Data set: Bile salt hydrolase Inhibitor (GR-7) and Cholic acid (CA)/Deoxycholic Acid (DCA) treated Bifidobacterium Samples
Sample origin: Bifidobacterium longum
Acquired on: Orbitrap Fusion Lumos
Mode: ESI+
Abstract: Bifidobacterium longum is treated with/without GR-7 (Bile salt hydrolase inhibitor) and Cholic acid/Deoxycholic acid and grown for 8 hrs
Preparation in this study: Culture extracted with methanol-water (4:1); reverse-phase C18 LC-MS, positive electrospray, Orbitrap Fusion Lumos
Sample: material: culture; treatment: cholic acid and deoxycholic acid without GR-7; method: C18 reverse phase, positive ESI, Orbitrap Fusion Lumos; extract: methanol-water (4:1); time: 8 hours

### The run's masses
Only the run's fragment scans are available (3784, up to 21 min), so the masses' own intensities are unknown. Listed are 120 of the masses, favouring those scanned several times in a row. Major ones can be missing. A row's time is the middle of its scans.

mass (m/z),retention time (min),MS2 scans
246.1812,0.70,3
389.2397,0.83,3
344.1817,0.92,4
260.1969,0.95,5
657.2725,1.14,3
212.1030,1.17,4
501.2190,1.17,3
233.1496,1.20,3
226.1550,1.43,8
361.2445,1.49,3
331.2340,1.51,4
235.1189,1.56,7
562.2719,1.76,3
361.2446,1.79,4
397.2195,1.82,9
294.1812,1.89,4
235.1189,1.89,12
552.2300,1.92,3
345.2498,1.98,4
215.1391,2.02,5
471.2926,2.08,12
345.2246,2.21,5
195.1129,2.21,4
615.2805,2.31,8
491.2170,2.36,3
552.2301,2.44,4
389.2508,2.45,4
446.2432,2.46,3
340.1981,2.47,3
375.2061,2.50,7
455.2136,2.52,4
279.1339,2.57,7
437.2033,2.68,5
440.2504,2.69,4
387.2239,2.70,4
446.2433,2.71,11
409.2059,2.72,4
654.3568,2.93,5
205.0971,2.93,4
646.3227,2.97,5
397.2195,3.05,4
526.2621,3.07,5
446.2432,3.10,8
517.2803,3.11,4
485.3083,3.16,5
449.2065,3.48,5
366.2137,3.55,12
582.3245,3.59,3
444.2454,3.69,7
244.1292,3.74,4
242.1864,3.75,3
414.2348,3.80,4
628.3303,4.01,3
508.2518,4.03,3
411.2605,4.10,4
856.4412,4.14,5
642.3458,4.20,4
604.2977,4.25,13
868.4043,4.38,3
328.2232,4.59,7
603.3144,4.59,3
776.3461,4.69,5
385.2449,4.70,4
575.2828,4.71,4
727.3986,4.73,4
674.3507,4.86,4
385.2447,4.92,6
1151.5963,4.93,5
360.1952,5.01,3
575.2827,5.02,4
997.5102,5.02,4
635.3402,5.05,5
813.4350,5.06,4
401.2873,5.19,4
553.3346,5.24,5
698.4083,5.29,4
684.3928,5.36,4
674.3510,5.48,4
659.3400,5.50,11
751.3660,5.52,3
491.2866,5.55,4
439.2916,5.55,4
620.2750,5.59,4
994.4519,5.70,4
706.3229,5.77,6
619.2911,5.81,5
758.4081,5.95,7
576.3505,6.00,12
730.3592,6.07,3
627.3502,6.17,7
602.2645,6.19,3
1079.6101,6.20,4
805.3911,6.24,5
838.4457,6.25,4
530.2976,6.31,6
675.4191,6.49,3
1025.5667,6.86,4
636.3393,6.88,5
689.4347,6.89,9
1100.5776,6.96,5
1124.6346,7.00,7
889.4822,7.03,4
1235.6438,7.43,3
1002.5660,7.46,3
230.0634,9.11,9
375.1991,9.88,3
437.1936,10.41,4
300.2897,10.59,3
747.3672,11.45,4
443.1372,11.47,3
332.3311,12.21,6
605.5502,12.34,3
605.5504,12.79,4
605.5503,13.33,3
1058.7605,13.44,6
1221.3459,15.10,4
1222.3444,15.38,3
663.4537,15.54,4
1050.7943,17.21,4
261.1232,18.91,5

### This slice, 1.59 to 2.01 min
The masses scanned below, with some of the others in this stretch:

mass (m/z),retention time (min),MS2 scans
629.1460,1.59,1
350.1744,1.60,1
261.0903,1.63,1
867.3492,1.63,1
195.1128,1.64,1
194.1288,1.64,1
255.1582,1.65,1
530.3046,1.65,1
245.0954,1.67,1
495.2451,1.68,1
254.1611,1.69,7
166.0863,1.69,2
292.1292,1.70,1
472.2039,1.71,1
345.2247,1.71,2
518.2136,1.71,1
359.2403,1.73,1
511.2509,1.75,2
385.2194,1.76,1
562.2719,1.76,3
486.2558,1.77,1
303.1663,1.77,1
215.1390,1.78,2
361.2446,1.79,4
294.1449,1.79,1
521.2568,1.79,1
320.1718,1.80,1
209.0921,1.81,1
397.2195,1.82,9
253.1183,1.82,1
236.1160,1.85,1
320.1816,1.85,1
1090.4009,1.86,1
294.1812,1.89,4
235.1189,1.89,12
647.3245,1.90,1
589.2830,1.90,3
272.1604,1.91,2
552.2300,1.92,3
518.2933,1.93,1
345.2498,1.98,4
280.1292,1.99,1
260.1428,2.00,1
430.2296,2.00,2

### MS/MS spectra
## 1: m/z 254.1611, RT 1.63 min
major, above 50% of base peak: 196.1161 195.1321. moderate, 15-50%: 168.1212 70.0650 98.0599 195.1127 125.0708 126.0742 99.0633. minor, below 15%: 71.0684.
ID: Tentative composition C11H20N5O2+. Much of the strong signal is not assigned to this ion.

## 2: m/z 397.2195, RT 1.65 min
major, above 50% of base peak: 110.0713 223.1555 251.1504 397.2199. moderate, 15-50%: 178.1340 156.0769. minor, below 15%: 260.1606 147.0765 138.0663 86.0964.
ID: [M+H]+ of C17H28N6O5; a weak lead is CCC(C)C(NC(=O)C(N)Cc1cnc[nH]1)C(=O)NC(CCC(N)=O)C(=O)O or something close to it.
Assigned peaks:
- 86.0964 = C5H12N+
- 110.0713 = C5H8N3+
- 138.0663 = C6H8N3O+
- 147.0765 = C5H11N2O3+
- 156.0769 = C6H10N3O2+
- 178.1340 = C10H16N3+
- 223.1555 = C11H19N4O+
- 251.1504 = C12H19N4O2+
- 260.1606 = C11H22N3O4+
- 397.2199 = precursor
Possible structures for C17H28N6O5 [M+H]+ (probability):
- CCC(C)C(NC(=O)C(N)Cc1cnc[nH]1)C(=O)NC(CCC(N)=O)C(=O)O, p=0.16
- CC(C)CC(NC(=O)C(N)Cc1cnc[nH]1)C(=O)NC(CCC(N)=O)C(=O)O, p=0.10
- something else, p=0.74

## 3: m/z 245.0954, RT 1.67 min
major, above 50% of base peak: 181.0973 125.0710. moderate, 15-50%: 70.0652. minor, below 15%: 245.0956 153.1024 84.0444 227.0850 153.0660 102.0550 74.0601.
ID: C10H17N2O3S+; most likely C10H16N2O3S as [M+H]+. No structure assigned.
Assigned peaks:
- 70.0652 = C4H8N+
- 84.0444 = C4H6NO+
- 125.0710 = C6H9N2O+
- 153.0660 = C7H9N2O2+ loss of C3H8OS
- 153.1024 = C8H13N2O+ loss of C2H4O2S
- 181.0973 = C9H13N2O2+ loss of CH4OS
- 227.0850 = C10H15N2O2S+ loss of H2O
- 245.0956 = precursor
Possible structures for C10H16N2O3S [M+H]+ (probability):
- Cyclo(L-Pro-OMet), C[S+]([O-])CCC1NC(=O)C2CCCN2C1=O, p=0.49
- something else, p=0.51

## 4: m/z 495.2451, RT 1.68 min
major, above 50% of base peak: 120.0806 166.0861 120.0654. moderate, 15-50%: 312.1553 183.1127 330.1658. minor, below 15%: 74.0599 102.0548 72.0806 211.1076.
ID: C23H35N4O8+; most likely C23H34N4O8 as [M+H]+. No structure assigned.
Assigned peaks:
- 72.0806 = C4H10N+
- 74.0599 = C3H8NO+
- 102.0548 = C4H8NO2+
- 120.0654 = C4H10NO3+
- 120.0806 = C8H10N+
- 166.0861 = C9H12NO2+
- 183.1127 = C9H15N2O2+
- 211.1076 = C10H15N2O3+
- 312.1553 = C14H22N3O5+
- 330.1658 = C14H24N3O6+

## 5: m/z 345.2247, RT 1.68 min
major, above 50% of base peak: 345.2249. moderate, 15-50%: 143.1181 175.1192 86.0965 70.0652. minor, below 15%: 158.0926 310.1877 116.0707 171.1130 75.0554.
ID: [M+H]+ of C14H28N6O4; a weak lead is Gly-Ile-Arg, CCC(C)C(NC(=O)CN)C(=O)NC(CCCN=C(N)N)C(=O)O or something close to it.
Assigned peaks:
- 70.0652 = C4H8N+
- 75.0554 = C2H7N2O+
- 86.0965 = C5H12N+
- 116.0707 = C5H10NO2+
- 143.1181 = C7H15N2O+
- 158.0926 = C6H12N3O2+
- 171.1130 = C8H15N2O2+
- 175.1192 = C6H15N4O2+
- 310.1877 = C14H24N5O3+ loss of H2O + NH3
- 345.2249 = precursor

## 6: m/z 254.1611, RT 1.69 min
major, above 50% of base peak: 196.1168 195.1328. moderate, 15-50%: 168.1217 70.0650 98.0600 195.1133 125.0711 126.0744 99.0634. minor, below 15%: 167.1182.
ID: Tentative composition C11H20N5O2+. Much of the strong signal is not assigned to this ion.

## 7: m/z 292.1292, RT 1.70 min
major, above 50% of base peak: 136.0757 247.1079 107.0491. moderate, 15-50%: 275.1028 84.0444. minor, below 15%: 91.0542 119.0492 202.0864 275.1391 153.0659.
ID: The ion is C14H18N3O4+. Class: Carboxylic acids and derivatives.
Assigned peaks:
- 84.0444 = C4H6NO+
- 91.0542 = C7H7+
- 107.0491 = C7H7O+
- 119.0492 = C8H7O+
- 136.0757 = C8H10NO+
- 153.0659 = C7H9N2O2+
- 202.0864 = C12H12NO2+ loss of C2H6N2O2
- 247.1079 = C13H15N2O3+ loss of CH3NO
- 275.1028 = C14H15N2O4+ loss of NH3
Possible structures for C14H17N3O4 [M+H]+ (probability):
- NC(=O)CCC1NC(=O)C(Cc2ccc(O)cc2)NC1=O (in silico), p=0.12
- something else, p=0.88

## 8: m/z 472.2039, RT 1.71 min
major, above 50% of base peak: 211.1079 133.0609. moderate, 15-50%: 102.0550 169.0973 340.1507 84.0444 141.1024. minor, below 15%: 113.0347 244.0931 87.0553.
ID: C19H30N5O9+; most likely C19H29N5O9 as [M+H]+. No structure assigned.
Assigned peaks:
- 84.0444 = C4H6NO+
- 87.0553 = C3H7N2O+
- 102.0550 = C4H8NO2+
- 113.0347 = C4H5N2O2+
- 133.0609 = C4H9N2O3+
- 141.1024 = C7H13N2O+
- 169.0973 = C8H13N2O2+
- 211.1079 = C10H15N2O3+
- 244.0931 = C9H14N3O5+
- 340.1507 = C15H22N3O6+

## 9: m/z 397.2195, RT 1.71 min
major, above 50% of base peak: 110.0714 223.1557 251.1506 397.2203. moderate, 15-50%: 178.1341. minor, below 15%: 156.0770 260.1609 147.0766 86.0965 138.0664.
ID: [M+H]+ of C17H28N6O5; a weak lead is CCC(C)C(NC(=O)C(N)Cc1cnc[nH]1)C(=O)NC(CCC(N)=O)C(=O)O or something close to it.
Assigned peaks:
- 86.0965 = C5H12N+
- 110.0714 = C5H8N3+
- 138.0664 = C6H8N3O+
- 147.0766 = C5H11N2O3+
- 156.0770 = C6H10N3O2+
- 178.1341 = C10H16N3+
- 223.1557 = C11H19N4O+
- 251.1506 = C12H19N4O2+
- 260.1609 = C11H22N3O4+
- 397.2203 = precursor
Possible structures for C17H28N6O5 [M+H]+ (probability):
- CCC(C)C(NC(=O)C(N)Cc1cnc[nH]1)C(=O)NC(CCC(N)=O)C(=O)O, p=0.16
- CC(C)CC(NC(=O)C(N)Cc1cnc[nH]1)C(=O)NC(CCC(N)=O)C(=O)O, p=0.10
- something else, p=0.74

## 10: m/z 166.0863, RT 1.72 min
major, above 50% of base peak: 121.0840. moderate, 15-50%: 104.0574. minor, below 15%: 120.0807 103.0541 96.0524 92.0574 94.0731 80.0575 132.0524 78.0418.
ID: The ion is C9H12NO2+. Much of the strong signal is not assigned to this ion.

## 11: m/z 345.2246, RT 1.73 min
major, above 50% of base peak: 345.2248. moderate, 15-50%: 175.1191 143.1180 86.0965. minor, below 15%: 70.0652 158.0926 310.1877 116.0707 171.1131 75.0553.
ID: [M+H]+ of C14H28N6O4; a weak lead is Gly-Ile-Arg, CCC(C)C(NC(=O)CN)C(=O)NC(CCCN=C(N)N)C(=O)O or something close to it.
Assigned peaks:
- 70.0652 = C4H8N+
- 75.0553 = C2H7N2O+
- 86.0965 = C5H12N+
- 116.0707 = C5H10NO2+
- 143.1180 = C7H15N2O+
- 158.0926 = C6H12N3O2+
- 171.1131 = C8H15N2O2+
- 175.1191 = C6H15N4O2+
- 310.1877 = C14H24N5O3+ loss of H2O + NH3
- 345.2248 = precursor

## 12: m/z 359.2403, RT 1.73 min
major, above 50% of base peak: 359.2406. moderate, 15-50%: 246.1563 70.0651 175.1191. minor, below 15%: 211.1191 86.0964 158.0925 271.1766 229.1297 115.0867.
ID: [M+H]+ of C15H30N6O4; a weak lead is alanylisoleucylarginine, CCC(C)C(NC(=O)C(C)N)C(=O)NC(CCCN=C(N)N)C(=O)O or something close to it.
Assigned peaks:
- 70.0651 = C4H8N+
- 86.0964 = C5H12N+
- 115.0867 = C5H11N2O+
- 158.0925 = C6H12N3O2+
- 175.1191 = C6H15N4O2+
- 211.1191 = C9H15N4O2+
- 229.1297 = C9H17N4O3+
- 246.1563 = C9H20N5O3+
- 271.1766 = C12H23N4O3+ loss of C3H8N2O
- 359.2406 = precursor

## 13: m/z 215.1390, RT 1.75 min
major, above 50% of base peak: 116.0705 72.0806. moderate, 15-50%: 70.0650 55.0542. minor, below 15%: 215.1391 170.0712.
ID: [M+H]+ of C10H18N2O3; probably Valylproline, CC(C)C(N)C(=O)N1CCCC1C(=O)O or a near isomer.
Assigned peaks:
- 55.0542 = C4H7+
- 70.0650 = C4H8N+
- 72.0806 = C4H10N+
- 116.0705 = C5H10NO2+ loss of C5H9NO
- 215.1391 = precursor

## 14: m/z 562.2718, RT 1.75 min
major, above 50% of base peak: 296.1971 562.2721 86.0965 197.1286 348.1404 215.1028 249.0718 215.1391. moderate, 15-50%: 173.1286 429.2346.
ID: C23H40N5O11+; most likely C23H39N5O11 as [M+H]+. No structure assigned.
Assigned peaks:
- 86.0965 = C5H12N+
- 173.1286 = C8H17N2O2+
- 197.1286 = C10H17N2O2+
- 215.1028 = C9H15N2O4+
- 215.1391 = C10H19N2O3+
- 249.0718 = C8H13N2O7+
- 296.1971 = C15H26N3O3+
- 348.1404 = C13H22N3O8+
- 429.2346 = C19H33N4O7+
- 562.2721 = precursor

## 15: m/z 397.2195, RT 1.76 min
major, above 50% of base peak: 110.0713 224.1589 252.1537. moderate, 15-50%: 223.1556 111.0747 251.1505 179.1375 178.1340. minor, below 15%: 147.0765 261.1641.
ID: [M+H]+ of C17H28N6O5; a weak lead is CCC(C)C(NC(=O)C(N)Cc1cnc[nH]1)C(=O)NC(CCC(N)=O)C(=O)O or something close to it.
Assigned peaks:
- 110.0713 = C5H8N3+
- 147.0765 = C5H11N2O3+
- 178.1340 = C10H16N3+
- 223.1556 = C11H19N4O+
- 251.1505 = C12H19N4O2+
Possible structures for C17H28N6O5 [M+H]+ (probability):
- CCC(C)C(NC(=O)C(N)Cc1cnc[nH]1)C(=O)NC(CCC(N)=O)C(=O)O, p=0.14
- something else, p=0.86

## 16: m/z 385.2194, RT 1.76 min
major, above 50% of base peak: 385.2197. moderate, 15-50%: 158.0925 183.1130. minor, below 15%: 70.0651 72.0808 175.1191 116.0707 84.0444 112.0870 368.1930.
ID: [M+H]+ of C16H28N6O5; a weak lead is PyroGlu-Val-Arg, CC(C)C(NC(=O)C1CCC(=O)N1)C(=O)NC(CCCN=C(N)N)C(=O)O or something close to it.
Assigned peaks:
- 70.0651 = C4H8N+
- 72.0808 = C4H10N+
- 84.0444 = C4H6NO+
- 112.0870 = C5H10N3+
- 116.0707 = C5H10NO2+
- 158.0925 = C6H12N3O2+
- 175.1191 = C6H15N4O2+
- 183.1130 = C9H15N2O2+
- 368.1930 = C16H26N5O5+ loss of NH3
- 385.2197 = precursor

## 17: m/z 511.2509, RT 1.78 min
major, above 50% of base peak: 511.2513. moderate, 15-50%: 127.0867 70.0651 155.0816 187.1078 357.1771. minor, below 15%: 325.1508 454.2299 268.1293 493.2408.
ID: [M+H]+ of C22H34N6O8; a weak lead is CC(NC(=O)C1CCCN1C(=O)CNC(=O)C1CC(O)CN1C(=O)C1CCCN1C(=O)CN)C(=O)O or something close to it.
Assigned peaks:
- 70.0651 = C4H8N+
- 127.0867 = C6H11N2O+
- 155.0816 = C7H11N2O2+
- 187.1078 = C8H15N2O3+
- 268.1293 = C12H18N3O4+
- 325.1508 = C14H21N4O5+
- 357.1771 = C15H25N4O6+
- 454.2299 = C20H32N5O7+ loss of C2H3NO
- 493.2408 = C22H33N6O7+ loss of H2O
- 511.2513 = precursor

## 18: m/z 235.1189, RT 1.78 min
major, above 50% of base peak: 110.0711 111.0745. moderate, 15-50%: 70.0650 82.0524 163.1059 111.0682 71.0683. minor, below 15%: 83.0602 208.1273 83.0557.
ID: [M+H]+ of C11H14N4O2, probably Cyclo(his-pro), O=C1C(Cc2cnc[nH]2)N=C(O)C2CCCN12.
Assigned peaks:
- 70.0650 = C4H8N+ pyrrolinium (proline/pyrrolidine immonium)
- 83.0602 = C4H7N2+
- 110.0711 = C5H8N3+ histidine immonium
Possible structures for C11H14N4O2 [M+H]+ (probability):
- Cyclo(his-pro), O=C1C(Cc2cnc[nH]2)N=C(O)C2CCCN12, p=0.83
- something else, p=0.17

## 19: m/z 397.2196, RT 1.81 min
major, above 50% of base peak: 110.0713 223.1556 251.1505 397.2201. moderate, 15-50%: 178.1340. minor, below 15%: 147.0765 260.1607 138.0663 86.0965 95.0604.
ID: [M+H]+ of C17H28N6O5; a weak lead is CCC(C)C(NC(=O)C(N)Cc1cnc[nH]1)C(=O)NC(CCC(N)=O)C(=O)O or something close to it.
Assigned peaks:
- 86.0965 = C5H12N+
- 95.0604 = C5H7N2+
- 110.0713 = C5H8N3+
- 138.0663 = C6H8N3O+
- 147.0765 = C5H11N2O3+
- 178.1340 = C10H16N3+
- 223.1556 = C11H19N4O+
- 251.1505 = C12H19N4O2+
- 260.1607 = C11H22N3O4+
- 397.2201 = precursor
Possible structures for C17H28N6O5 [M+H]+ (probability):
- CCC(C)C(NC(=O)C(N)Cc1cnc[nH]1)C(=O)NC(CCC(N)=O)C(=O)O, p=0.16
- CC(C)CC(NC(=O)C(N)Cc1cnc[nH]1)C(=O)NC(CCC(N)=O)C(=O)O, p=0.10
- something else, p=0.74

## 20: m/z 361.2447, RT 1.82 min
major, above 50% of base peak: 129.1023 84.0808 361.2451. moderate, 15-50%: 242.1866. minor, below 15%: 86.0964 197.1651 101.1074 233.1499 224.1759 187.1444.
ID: [M+H]+ of C16H32N4O5; a weak lead is Leu-Lys-Thr, CC(C)CC(N)C(=O)NC(CCCCN)C(=O)NC(C(=O)O)C(C)O or something close to it. Class: Polypeptides.
Assigned peaks:
- 84.0808 = C5H10N+
- 86.0964 = C5H12N+
- 101.1074 = C5H13N2+
- 129.1023 = C6H13N2O+
- 197.1651 = C11H21N2O+
- 224.1759 = C12H22N3O+
- 233.1499 = C10H21N2O4+
- 242.1866 = C12H24N3O2+
- 361.2451 = precursor

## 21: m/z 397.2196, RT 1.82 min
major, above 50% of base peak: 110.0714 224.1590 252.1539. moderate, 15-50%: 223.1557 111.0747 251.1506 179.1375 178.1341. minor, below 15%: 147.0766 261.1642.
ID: [M+H]+ of C17H28N6O5; a weak lead is CCC(C)C(NC(=O)C(N)Cc1cnc[nH]1)C(=O)NC(CCC(N)=O)C(=O)O or something close to it.
Assigned peaks:
- 110.0714 = C5H8N3+
- 147.0766 = C5H11N2O3+
- 178.1341 = C10H16N3+
- 223.1557 = C11H19N4O+
- 251.1506 = C12H19N4O2+
Possible structures for C17H28N6O5 [M+H]+ (probability):
- CCC(C)C(NC(=O)C(N)Cc1cnc[nH]1)C(=O)NC(CCC(N)=O)C(=O)O, p=0.14
- something else, p=0.86

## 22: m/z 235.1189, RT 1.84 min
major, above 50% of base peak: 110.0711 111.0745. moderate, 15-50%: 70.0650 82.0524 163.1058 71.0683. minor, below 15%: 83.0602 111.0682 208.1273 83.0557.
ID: [M+H]+ of C11H14N4O2, probably Cyclo(his-pro), O=C1C(Cc2cnc[nH]2)N=C(O)C2CCCN12.
Assigned peaks:
- 70.0650 = C4H8N+ pyrrolinium (proline/pyrrolidine immonium)
- 83.0602 = C4H7N2+
- 110.0711 = C5H8N3+ histidine immonium
Possible structures for C11H14N4O2 [M+H]+ (probability):
- Cyclo(his-pro), O=C1C(Cc2cnc[nH]2)N=C(O)C2CCCN12, p=0.83
- something else, p=0.17

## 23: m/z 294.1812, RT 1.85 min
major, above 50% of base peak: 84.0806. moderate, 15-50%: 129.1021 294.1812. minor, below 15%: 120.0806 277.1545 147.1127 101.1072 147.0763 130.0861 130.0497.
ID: [M+H]+ of C15H23N3O3; a weak lead is Lysylphenylalanine, NCCCCC(N)C(=O)NC(Cc1ccccc1)C(=O)O or something close to it.
Assigned peaks:
- 84.0806 = C5H10N+
- 101.1072 = C5H13N2+
- 120.0806 = C8H10N+
- 129.1021 = C6H13N2O+
- 147.0763 = C5H11N2O3+
- 147.1127 = C6H15N2O2+
- 277.1545 = C15H21N2O3+ loss of NH3
- 294.1812 = precursor

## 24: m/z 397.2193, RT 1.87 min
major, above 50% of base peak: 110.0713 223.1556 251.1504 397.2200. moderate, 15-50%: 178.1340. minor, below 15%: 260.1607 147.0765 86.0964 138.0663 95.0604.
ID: [M+H]+ of C17H28N6O5; a weak lead is CCC(C)C(NC(=O)C(N)Cc1cnc[nH]1)C(=O)NC(CCC(N)=O)C(=O)O or something close to it. Class: Polypeptides.
Assigned peaks:
- 86.0964 = C5H12N+
- 95.0604 = C5H7N2+
- 110.0713 = C5H8N3+
- 138.0663 = C6H8N3O+
- 147.0765 = C5H11N2O3+
- 178.1340 = C10H16N3+
- 223.1556 = C11H19N4O+
- 251.1504 = C12H19N4O2+
- 260.1607 = C11H22N3O4+
- 397.2200 = precursor
Possible structures for C17H28N6O5 [M+H]+ (probability):
- CCC(C)C(NC(=O)C(N)Cc1cnc[nH]1)C(=O)NC(CCC(N)=O)C(=O)O, p=0.16
- CC(C)CC(NC(=O)C(N)Cc1cnc[nH]1)C(=O)NC(CCC(N)=O)C(=O)O, p=0.10
- something else, p=0.74

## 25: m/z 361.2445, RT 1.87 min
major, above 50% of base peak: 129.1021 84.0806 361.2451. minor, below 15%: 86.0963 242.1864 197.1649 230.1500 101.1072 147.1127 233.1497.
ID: [M+H]+ of C16H32N4O5; a weak lead is Leu-Lys-Thr, CC(C)CC(N)C(=O)NC(CCCCN)C(=O)NC(C(=O)O)C(C)O or something close to it.
Assigned peaks:
- 84.0806 = C5H10N+
- 86.0963 = C5H12N+
- 101.1072 = C5H13N2+
- 129.1021 = C6H13N2O+
- 147.1127 = C6H15N2O2+
- 197.1649 = C11H21N2O+
- 230.1500 = C10H20N3O3+
- 233.1497 = C10H21N2O4+
- 242.1864 = C12H24N3O2+
- 361.2451 = precursor

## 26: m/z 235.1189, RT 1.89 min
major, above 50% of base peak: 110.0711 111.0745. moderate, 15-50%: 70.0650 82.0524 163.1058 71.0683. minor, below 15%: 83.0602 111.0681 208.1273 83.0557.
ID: [M+H]+ of C11H14N4O2, probably Cyclo(his-pro), O=C1C(Cc2cnc[nH]2)N=C(O)C2CCCN12.
Assigned peaks:
- 70.0650 = C4H8N+ pyrrolinium (proline/pyrrolidine immonium)
- 83.0602 = C4H7N2+
- 110.0711 = C5H8N3+ histidine immonium
Possible structures for C11H14N4O2 [M+H]+ (probability):
- Cyclo(his-pro), O=C1C(Cc2cnc[nH]2)N=C(O)C2CCCN12, p=0.83
- something else, p=0.17

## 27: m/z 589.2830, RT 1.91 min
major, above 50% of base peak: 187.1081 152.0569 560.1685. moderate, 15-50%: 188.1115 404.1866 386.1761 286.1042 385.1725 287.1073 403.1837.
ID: C24H41N6O11+; most likely C24H40N6O11 as [M+H]+. No structure assigned. Class: Carboxylic acids and derivatives. This scan alone may not settle the call.
Assigned peaks:
- 152.0569 = C5H6N5O+
- 187.1081 = C8H15N2O3+
- 286.1042 = C13H18O7+•
- 385.1725 = C18H27NO8+•
- 386.1761 = C13H28N3O10+
- 403.1837 = C18H29NO9+•
- 404.1866 = C13H30N3O11+

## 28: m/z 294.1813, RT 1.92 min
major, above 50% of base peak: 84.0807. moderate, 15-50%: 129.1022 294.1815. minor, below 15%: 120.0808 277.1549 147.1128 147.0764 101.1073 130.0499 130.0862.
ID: [M+H]+ of C15H23N3O3; a weak lead is Lysylphenylalanine, NCCCCC(N)C(=O)NC(Cc1ccccc1)C(=O)O or something close to it.
Assigned peaks:
- 84.0807 = C5H10N+
- 120.0808 = C8H10N+
- 129.1022 = C6H13N2O+
- 147.0764 = C5H11N2O3+
- 147.1128 = C6H15N2O2+
- 277.1549 = C15H21N2O3+ loss of NH3
- 294.1815 = precursor

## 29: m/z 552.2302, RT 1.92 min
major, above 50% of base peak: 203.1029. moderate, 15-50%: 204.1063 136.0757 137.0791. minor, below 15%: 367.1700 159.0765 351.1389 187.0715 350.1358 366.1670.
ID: [M+H]+ of C24H33N5O10; a weak lead is CC(NC(=O)C(N)CC(=O)O)C(=O)NC(Cc1ccc(O)cc1)C(=O)N1CCCC1C(=O)NC(CO)C(=O)O or something close to it. Class: Polypeptides.
Assigned peaks:
- 136.0757 = C8H10NO+
- 159.0765 = C6H11N2O3+
- 203.1029 = C8H15N2O4+
- 351.1389 = C13H23N2O9+
- 367.1700 = C14H27N2O9+

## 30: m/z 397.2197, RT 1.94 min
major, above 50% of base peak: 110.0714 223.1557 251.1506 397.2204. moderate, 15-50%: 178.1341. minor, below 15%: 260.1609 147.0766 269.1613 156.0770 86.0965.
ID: [M+H]+ of C17H28N6O5; a weak lead is CCC(C)C(NC(=O)C(N)Cc1cnc[nH]1)C(=O)NC(CCC(N)=O)C(=O)O or something close to it.
Assigned peaks:
- 86.0965 = C5H12N+
- 110.0714 = C5H8N3+
- 147.0766 = C5H11N2O3+
- 156.0770 = C6H10N3O2+
- 178.1341 = C10H16N3+
- 223.1557 = C11H19N4O+
- 251.1506 = C12H19N4O2+
- 260.1609 = C11H22N3O4+
- 269.1613 = C12H21N4O3+
- 397.2204 = precursor
Possible structures for C17H28N6O5 [M+H]+ (probability):
- CCC(C)C(NC(=O)C(N)Cc1cnc[nH]1)C(=O)NC(CCC(N)=O)C(=O)O, p=0.15
- CC(C)CC(NC(=O)C(N)Cc1cnc[nH]1)C(=O)NC(CCC(N)=O)C(=O)O, p=0.10
- something else, p=0.75

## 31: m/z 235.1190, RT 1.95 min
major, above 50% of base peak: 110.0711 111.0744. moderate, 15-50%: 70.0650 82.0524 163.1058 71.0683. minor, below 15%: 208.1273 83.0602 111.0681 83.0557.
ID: [M+H]+ of C11H14N4O2, probably Cyclo(his-pro), O=C1C(Cc2cnc[nH]2)N=C(O)C2CCCN12.
Assigned peaks:
- 70.0650 = C4H8N+ pyrrolinium (proline/pyrrolidine immonium)
- 83.0602 = C4H7N2+
- 110.0711 = C5H8N3+ histidine immonium
Possible structures for C11H14N4O2 [M+H]+ (probability):
- Cyclo(his-pro), O=C1C(Cc2cnc[nH]2)N=C(O)C2CCCN12, p=0.83
- something else, p=0.17

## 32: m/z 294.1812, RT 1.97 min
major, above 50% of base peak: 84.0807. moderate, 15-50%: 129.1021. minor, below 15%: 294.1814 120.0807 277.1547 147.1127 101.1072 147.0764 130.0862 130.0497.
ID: [M+H]+ of C15H23N3O3; a weak lead is Lysylphenylalanine, NCCCCC(N)C(=O)NC(Cc1ccccc1)C(=O)O or something close to it.
Assigned peaks:
- 84.0807 = C5H10N+
- 120.0807 = C8H10N+
- 129.1021 = C6H13N2O+
- 147.1127 = C6H15N2O2+
- 277.1547 = C15H21N2O3+ loss of NH3
- 294.1814 = precursor

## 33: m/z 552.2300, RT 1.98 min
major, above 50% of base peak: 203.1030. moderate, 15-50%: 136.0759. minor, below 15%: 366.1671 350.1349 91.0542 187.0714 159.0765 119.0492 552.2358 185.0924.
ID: [M+H]+ of C24H33N5O10; a weak lead is CC(NC(=O)C(N)CC(=O)O)C(=O)NC(Cc1ccc(O)cc1)C(=O)N1CCCC1C(=O)NC(CO)C(=O)O or something close to it.
Assigned peaks:
- 136.0759 = C8H10NO+
- 203.1030 = C8H15N2O4+
- 552.2358 = precursor

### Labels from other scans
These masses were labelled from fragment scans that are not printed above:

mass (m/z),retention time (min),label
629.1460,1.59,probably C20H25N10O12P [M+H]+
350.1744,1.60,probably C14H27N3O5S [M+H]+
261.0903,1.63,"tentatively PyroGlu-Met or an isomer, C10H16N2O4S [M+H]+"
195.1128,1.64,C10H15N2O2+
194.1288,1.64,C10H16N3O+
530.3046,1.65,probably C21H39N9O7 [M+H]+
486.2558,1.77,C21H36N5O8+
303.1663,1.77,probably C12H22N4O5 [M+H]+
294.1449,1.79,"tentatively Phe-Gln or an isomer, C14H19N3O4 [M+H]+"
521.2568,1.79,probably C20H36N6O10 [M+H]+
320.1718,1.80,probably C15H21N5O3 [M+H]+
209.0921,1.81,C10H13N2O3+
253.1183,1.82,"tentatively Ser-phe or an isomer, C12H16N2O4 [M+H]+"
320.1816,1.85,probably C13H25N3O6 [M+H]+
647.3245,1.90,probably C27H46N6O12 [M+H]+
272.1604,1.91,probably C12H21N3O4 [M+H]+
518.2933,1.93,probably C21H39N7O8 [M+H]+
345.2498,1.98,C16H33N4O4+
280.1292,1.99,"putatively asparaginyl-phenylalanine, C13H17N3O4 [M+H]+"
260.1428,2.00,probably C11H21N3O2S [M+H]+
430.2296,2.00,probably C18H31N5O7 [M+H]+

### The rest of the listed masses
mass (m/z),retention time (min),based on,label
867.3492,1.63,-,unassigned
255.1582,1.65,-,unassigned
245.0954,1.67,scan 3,probably C10H16N2O3S [M+H]+
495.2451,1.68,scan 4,probably C23H34N4O8 [M+H]+
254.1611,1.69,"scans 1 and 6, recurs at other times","tentatively C11H20N5O2+ (the spectrum may be mixed) (perhaps background, or a peak's tail)"
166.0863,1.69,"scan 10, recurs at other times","probably C9H12NO2+ (the spectrum may be mixed) (perhaps background, or a peak's tail)"
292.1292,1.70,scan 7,C14H18N3O4+
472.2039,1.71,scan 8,probably C19H29N5O9 [M+H]+
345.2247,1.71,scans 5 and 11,"tentatively Gly-Ile-Arg or an isomer, C14H28N6O4 [M+H]+"
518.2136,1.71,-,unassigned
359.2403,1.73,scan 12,"tentatively alanylisoleucylarginine or an isomer, C15H30N6O4 [M+H]+"
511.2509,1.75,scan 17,"tentatively CC(NC(=O)C1CCCN1C(=O)CNC(=O)C1CC(O)CN1C(=O)C1CCCN1C(=O)CN)C(=O)O or an isomer, C22H34N6O8 [M+H]+"
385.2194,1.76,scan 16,"tentatively PyroGlu-Val-Arg or an isomer, C16H28N6O5 [M+H]+"
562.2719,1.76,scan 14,probably C23H39N5O11 [M+H]+
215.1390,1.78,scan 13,"likely Valylproline or an isomer, C10H18N2O3 [M+H]+"
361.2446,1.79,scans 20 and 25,"tentatively Leu-Lys-Thr or an isomer, C16H32N4O5 [M+H]+"
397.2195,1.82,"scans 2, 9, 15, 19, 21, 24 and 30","tentatively CCC(C)C(NC(=O)C(N)Cc1cnc[nH]1)C(=O)NC(CCC(N)=O)C(=O)O or an isomer, C17H28N6O5 [M+H]+"
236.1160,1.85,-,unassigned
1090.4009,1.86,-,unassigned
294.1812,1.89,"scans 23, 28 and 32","tentatively Lysylphenylalanine or an isomer, C15H23N3O3 [M+H]+"
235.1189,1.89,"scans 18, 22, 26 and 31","likely Cyclo(his-pro), C11H14N4O2 [M+H]+"
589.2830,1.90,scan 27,probably C24H40N6O11 [M+H]+
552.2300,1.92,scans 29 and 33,"tentatively CC(NC(=O)C(N)CC(=O)O)C(=O)NC(Cc1ccc(O)cc1)C(=O)N1CCCC1C(=O)NC(CO)C(=O)O or an isomer, C24H33N5O10 [M+H]+"